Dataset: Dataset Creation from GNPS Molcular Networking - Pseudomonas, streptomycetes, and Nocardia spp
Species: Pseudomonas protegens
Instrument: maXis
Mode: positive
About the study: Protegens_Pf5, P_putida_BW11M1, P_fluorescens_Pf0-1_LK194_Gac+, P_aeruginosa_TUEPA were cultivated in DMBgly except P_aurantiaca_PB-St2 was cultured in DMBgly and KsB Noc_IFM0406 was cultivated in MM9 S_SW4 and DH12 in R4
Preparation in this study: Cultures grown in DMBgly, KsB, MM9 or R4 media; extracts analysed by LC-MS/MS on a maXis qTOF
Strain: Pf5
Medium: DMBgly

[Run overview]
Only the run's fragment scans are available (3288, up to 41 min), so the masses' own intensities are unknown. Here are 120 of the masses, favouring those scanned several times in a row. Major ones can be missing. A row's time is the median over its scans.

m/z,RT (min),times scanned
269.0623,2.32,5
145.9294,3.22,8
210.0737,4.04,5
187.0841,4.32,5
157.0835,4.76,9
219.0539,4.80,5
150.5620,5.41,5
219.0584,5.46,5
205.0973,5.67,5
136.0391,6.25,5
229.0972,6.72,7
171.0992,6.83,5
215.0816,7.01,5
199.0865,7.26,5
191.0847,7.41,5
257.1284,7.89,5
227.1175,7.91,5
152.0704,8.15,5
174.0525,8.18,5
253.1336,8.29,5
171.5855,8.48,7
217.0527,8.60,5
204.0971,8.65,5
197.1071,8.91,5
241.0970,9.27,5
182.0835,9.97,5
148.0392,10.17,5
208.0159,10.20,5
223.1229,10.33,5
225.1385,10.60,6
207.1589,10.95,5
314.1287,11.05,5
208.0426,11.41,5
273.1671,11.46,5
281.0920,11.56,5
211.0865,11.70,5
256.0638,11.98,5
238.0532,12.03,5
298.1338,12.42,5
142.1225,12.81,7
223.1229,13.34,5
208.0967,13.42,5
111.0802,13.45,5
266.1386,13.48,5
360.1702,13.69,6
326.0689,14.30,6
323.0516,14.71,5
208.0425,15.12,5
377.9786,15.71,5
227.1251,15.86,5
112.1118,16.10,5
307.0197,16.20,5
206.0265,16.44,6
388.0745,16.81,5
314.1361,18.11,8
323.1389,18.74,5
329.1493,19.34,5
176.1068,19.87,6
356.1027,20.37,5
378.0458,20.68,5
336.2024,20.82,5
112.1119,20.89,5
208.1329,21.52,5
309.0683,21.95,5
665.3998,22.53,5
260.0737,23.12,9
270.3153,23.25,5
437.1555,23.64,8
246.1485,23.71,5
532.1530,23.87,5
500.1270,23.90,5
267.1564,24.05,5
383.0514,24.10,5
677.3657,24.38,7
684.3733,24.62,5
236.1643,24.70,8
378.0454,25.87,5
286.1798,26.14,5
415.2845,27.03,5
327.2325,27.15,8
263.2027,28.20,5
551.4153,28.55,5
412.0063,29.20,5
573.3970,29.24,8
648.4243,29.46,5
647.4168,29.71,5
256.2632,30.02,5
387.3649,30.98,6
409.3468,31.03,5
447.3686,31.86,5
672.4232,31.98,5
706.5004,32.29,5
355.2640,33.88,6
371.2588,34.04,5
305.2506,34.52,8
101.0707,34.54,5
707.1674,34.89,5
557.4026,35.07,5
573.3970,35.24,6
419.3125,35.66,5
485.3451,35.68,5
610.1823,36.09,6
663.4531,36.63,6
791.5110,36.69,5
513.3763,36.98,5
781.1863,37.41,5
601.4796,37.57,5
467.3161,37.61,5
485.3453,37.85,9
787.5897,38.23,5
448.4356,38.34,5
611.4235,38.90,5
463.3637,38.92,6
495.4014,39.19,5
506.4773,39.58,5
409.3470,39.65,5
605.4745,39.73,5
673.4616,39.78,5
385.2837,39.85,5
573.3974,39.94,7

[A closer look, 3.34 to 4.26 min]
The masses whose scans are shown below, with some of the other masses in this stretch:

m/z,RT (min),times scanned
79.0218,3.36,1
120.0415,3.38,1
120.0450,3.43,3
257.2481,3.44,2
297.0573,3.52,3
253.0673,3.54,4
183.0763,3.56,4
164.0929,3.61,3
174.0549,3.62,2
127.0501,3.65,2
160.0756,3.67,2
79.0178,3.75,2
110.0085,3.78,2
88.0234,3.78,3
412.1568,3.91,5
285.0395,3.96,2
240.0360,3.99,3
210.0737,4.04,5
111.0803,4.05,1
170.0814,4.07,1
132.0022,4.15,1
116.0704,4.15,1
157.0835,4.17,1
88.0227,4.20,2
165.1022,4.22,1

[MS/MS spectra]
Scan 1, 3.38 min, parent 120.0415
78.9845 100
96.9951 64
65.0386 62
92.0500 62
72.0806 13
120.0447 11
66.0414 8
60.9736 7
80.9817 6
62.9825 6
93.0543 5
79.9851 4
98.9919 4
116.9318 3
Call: Fragments with one fitting formula: 65.0386 C5H5+. Formula: undetermined. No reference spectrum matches.

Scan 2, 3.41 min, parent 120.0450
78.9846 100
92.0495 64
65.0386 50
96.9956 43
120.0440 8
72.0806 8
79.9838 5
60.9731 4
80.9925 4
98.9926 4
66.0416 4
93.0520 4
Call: Mass differences fit CO to 92.0495. Fragments with one fitting formula: 92.0495 C6H6N+, 65.0386 C5H5+. Formula: undetermined. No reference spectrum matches.

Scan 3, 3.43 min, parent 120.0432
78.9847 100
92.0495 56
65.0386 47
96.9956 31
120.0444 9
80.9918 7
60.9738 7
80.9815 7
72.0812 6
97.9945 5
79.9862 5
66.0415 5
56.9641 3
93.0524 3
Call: Mass differences fit CO to 92.0495. Fragments with one fitting formula: 92.0495 C6H6N+, 65.0386 C5H5+. Formula: undetermined. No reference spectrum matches.

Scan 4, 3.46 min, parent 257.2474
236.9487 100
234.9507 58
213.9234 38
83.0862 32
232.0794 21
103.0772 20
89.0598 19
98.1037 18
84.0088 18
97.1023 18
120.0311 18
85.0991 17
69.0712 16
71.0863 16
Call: Best ion formula, uncertain: C16H33O2+. Much of the strong signal is not assigned to this ion.

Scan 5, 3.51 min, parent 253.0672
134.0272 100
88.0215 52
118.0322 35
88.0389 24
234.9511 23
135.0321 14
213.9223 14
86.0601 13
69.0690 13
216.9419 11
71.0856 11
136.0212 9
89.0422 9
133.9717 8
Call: Ion C8H17N2O3S2+, likely [M+H]+ of C8H16N2O3S2; structure open. Likely class: Carboxylic acids and derivatives.
Ranked candidates for C8H16N2O3S2 [M+H]+: CC(=O)NCCSSCCC(N)C(=O)O (in silico), p=0.11; other, p=0.89
Annotated peaks: 69.0690: C5H9+; 71.0856: C5H11+; 86.0601: C4H8NO+; 88.0215: C3H6NS+; 88.0389: C3H6NO2+; 118.0322: C4H8NOS+; 134.0272: C4H8NO2S+; 136.0212: C7H6NS+

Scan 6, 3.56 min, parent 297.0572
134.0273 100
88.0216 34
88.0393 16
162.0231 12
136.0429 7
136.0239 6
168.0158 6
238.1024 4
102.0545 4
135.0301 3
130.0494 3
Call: Ion C9H17N2O5S2+, likely [M+H]+ of C9H16N2O5S2; structure open.
Ranked candidates for C9H16N2O5S2 [M+H]+: CNC(CSSCC(C(=O)O)N(C)C=O)C(=O)O (in silico), p=0.15; other, p=0.85
Annotated peaks: 88.0216: C3H6NS+; 88.0393: C3H6NO2+; 134.0273: C4H8NO2S+; 136.0239: C3H6NO5+; 136.0429: C4H10NO2S+; 162.0231: C5H8NO3S+; 168.0158: C4H10NO2S2+

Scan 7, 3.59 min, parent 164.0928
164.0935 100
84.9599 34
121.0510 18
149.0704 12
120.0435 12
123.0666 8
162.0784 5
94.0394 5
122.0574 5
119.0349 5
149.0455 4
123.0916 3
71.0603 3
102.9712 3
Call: The ion is C7H10N5+.
Annotated peaks: 71.0603: C3H7N2+ (C4H3N3 lost); 94.0394: C4H4N3+ (C3H6N2 lost); 119.0349: C5H3N4+ (C2H7N lost); 120.0435: C5H4N4+•; 121.0510: C5H5N4+ (C2H5N lost); 123.0666: C5H7N4+ (C2H3N lost); 149.0704: C6H7N5+•; 164.0935: C7H10N5+ precursor

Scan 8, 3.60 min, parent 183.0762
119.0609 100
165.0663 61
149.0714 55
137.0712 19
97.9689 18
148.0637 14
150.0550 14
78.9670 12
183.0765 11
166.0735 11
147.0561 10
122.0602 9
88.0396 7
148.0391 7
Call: Ion C8H11N2O3+, likely [M+H]+ of C8H10N2O3; structure open.
Annotated peaks: 88.0396: C3H6NO2+ (C5H5NO lost); 119.0609: C7H7N2+ (CH2O2 + H2O lost); 122.0602: C7H8NO+ (CH3NO2 lost); 137.0712: C7H9N2O+ (CH2O2 lost); 147.0561: C8H7N2O+ (2 H2O lost); 148.0391: C8H6NO2+ (H2O + NH3 lost); 148.0637: C8H8N2O+•; 165.0663: C8H9N2O2+ (H2O lost); 166.0735: C8H10N2O2+•; 183.0765: C8H11N2O3+ precursor

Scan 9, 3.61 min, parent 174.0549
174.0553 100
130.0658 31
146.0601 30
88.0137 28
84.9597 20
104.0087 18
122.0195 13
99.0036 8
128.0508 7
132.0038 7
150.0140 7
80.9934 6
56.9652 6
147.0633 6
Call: Ion C10H8NO2+, likely [M+H]+ of C10H7NO2; structure open.

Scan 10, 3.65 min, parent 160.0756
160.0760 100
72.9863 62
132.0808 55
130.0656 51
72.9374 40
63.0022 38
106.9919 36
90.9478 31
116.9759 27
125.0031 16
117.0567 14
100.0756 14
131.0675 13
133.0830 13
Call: Best ion formula, uncertain: C10H10NO+. Much of the strong signal is not assigned to this ion.

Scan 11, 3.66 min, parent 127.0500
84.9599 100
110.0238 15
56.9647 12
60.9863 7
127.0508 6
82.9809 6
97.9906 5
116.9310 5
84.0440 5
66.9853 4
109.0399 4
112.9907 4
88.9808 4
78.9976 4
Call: Ion C5H7N2O2+, likely [M+H]+ of C5H6N2O2; structure open. Much of the strong signal is not assigned to this ion.

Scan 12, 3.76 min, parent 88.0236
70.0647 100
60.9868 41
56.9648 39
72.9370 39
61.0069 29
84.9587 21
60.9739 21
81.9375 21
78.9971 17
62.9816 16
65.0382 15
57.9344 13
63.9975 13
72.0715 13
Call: Formula: undetermined. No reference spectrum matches.

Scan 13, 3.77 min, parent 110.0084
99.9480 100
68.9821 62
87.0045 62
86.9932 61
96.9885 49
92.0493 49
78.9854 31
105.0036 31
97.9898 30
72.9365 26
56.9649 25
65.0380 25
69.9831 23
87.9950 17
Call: Formula: undetermined. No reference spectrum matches.

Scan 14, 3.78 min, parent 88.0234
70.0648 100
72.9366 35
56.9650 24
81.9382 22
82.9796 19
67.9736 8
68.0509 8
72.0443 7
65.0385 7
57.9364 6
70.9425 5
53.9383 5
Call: Formula: undetermined. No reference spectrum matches.

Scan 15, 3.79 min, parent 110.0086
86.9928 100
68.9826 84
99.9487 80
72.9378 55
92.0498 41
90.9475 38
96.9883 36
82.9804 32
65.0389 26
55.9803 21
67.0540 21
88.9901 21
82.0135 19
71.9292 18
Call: Mass differences fit CO to 82.0135. Formula: undetermined. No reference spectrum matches.

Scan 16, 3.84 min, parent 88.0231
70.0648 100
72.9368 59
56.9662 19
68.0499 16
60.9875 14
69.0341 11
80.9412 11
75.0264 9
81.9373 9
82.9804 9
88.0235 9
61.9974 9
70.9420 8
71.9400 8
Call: Formula: undetermined. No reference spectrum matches.

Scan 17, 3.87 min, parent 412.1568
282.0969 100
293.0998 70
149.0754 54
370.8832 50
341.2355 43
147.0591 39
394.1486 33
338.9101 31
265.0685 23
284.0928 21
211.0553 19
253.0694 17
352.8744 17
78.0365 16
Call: Mass differences fit H2O to 394.1486. Formula: undetermined. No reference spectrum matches.

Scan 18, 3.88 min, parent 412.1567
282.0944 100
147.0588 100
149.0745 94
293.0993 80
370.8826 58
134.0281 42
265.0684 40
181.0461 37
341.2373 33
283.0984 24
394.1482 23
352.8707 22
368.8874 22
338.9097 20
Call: Mass differences fit H2O to 394.1482. Formula: undetermined. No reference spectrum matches.

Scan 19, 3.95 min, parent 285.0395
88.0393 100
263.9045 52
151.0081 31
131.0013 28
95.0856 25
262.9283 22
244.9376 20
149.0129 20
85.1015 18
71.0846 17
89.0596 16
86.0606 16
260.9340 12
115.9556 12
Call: Fragments with one fitting formula: 89.0596 C4H9O2+, 88.0393 C3H6NO2+, 86.0606 C4H8NO+. Formula: undetermined. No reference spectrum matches.

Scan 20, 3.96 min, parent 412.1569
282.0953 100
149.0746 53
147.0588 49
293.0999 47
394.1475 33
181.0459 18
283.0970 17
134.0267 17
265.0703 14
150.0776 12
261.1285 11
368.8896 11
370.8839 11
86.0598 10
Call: Mass differences fit H2O to 394.1475. Fragments with one fitting formula: 86.0598 C4H8NO+. Formula: undetermined. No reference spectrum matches.

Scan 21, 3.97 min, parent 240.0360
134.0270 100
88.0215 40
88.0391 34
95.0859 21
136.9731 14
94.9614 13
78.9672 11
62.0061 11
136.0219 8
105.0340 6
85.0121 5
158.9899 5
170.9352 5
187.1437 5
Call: Ion C7H14NO4S2+, likely [M+H]+ of C7H13NO4S2; structure open. Likely class: Carboxylic acids and derivatives.
Annotated peaks: 62.0061: CH4NS+; 78.9672: CH3S2+; 88.0215: C3H6NS+; 88.0391: C3H6NO2+; 94.9614: CH3OS2+; 95.0859: C7H11+; 105.0340: C7H5O+; 134.0270: C4H8NO2S+; 136.0219: C7H6NS+; 136.9731: C3H5O2S2+

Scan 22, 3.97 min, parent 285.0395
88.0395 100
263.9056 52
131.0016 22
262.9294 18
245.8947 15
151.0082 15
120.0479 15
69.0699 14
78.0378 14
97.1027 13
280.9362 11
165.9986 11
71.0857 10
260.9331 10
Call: Fragments with one fitting formula: 88.0395 C3H6NO2+, 71.0857 C5H11+, 69.0699 C5H9+. Formula: undetermined. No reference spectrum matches.

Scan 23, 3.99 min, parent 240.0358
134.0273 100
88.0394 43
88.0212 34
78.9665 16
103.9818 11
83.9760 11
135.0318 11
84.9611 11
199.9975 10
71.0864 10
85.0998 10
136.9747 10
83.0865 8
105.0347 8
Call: Best ion formula, uncertain: C7H14NO4S2+.
Annotated peaks: 71.0864: C5H11+; 78.9665: CH3S2+; 83.0865: C6H11+; 88.0212: C3H6NS+; 88.0394: C3H6NO2+; 134.0273: C4H8NO2S+

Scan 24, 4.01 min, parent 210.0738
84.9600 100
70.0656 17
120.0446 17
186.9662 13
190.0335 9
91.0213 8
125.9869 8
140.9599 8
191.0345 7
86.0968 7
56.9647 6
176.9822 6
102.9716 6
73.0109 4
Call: Fragments with one fitting formula: 86.0968 C5H12N+, 70.0656 C4H8N+. Formula: undetermined. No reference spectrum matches.

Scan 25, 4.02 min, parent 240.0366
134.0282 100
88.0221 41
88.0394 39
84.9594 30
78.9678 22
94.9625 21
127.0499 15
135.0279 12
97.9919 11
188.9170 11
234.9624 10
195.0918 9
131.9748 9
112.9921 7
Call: Ion C7H14NO4S2+, likely [M+H]+ of C7H13NO4S2; structure open. This scan alone may not settle the call.
Annotated peaks: 78.9678: CH3S2+; 88.0221: C3H6NS+; 88.0394: C3H6NO2+; 94.9625: CH3OS2+; 131.9748: C3H2NO3S+; 134.0282: C4H8NO2S+

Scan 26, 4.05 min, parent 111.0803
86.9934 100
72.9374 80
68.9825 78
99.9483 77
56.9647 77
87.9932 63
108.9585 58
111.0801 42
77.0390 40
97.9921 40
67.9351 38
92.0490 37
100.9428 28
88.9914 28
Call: Formula: undetermined. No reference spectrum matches.

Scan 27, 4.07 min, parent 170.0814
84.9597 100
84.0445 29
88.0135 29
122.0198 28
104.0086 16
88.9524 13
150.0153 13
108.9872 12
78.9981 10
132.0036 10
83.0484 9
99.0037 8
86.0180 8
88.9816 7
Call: Fragments with one fitting formula: 84.0445 C4H6NO+. Formula: undetermined. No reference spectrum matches.

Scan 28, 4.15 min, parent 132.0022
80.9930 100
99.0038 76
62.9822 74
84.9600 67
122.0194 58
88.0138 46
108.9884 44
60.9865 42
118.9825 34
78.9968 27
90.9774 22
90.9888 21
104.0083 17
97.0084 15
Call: Likely metal adduct ion.

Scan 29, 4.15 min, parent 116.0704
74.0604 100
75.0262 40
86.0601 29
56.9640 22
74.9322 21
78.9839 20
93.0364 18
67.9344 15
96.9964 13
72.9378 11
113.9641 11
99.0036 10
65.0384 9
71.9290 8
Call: Ion C5H10NO2+, likely [M+H]+ of C5H9NO2; structure open. Much of the strong signal is not assigned to this ion.

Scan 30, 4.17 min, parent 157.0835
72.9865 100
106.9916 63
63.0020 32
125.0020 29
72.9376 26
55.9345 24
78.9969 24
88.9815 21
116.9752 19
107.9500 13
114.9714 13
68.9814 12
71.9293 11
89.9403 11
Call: Best ion formula, uncertain: C6H14NaO3+. This spectrum alone may not be enough to confirm it. Much of the strong signal is not assigned to this ion.

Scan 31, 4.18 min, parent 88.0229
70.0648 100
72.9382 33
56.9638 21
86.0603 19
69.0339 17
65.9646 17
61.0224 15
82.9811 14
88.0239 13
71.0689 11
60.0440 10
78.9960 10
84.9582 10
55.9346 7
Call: Formula: undetermined. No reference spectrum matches.

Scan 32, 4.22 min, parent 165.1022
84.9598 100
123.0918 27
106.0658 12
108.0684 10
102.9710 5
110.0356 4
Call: Mass differences fit C2H2O to 123.0918. Fragments with one fitting formula: 123.0918 C7H11N2+, 106.0658 C7H8N+. Formula: undetermined. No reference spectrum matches.

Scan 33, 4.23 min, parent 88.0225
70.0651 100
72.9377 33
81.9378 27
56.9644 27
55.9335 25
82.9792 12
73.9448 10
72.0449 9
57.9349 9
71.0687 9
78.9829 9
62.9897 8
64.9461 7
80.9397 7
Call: Formula: undetermined. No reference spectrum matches.

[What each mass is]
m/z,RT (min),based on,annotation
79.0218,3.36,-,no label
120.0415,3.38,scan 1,no label
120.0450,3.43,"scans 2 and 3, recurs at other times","no label (perhaps background, or a peak's tail)"
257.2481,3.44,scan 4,tentatively C16H33O2+ (the spectrum may be mixed)
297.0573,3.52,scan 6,probably C9H16N2O5S2 [M+H]+
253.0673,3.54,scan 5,probably C8H16N2O3S2 [M+H]+
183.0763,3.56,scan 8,probably C8H10N2O3 [M+H]+
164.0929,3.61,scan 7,C7H10N5+
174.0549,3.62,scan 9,probably C10H7NO2 [M+H]+
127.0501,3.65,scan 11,probably C5H6N2O2 [M+H]+ (the spectrum may be mixed)
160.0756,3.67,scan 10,tentatively C10H10NO+ (the spectrum may be mixed)
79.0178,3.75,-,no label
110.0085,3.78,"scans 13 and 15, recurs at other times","no label (perhaps background, or a peak's tail)"
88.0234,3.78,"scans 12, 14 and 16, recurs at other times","no label (perhaps background, or a peak's tail)"
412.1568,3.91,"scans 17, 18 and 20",no label
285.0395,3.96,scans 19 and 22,no label
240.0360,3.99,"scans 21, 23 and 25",probably C7H13NO4S2 [M+H]+
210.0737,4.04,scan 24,no label
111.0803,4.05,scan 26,no label
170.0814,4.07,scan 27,no label
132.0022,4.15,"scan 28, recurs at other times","probably a metal adduct ion (perhaps background, or a peak's tail)"
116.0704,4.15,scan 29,probably C5H9NO2 [M+H]+ (the spectrum may be mixed)
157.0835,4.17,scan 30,tentatively C6H14NaO3+ (the spectrum may be mixed)
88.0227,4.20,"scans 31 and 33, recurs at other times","no label (perhaps background, or a peak's tail)"
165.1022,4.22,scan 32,no label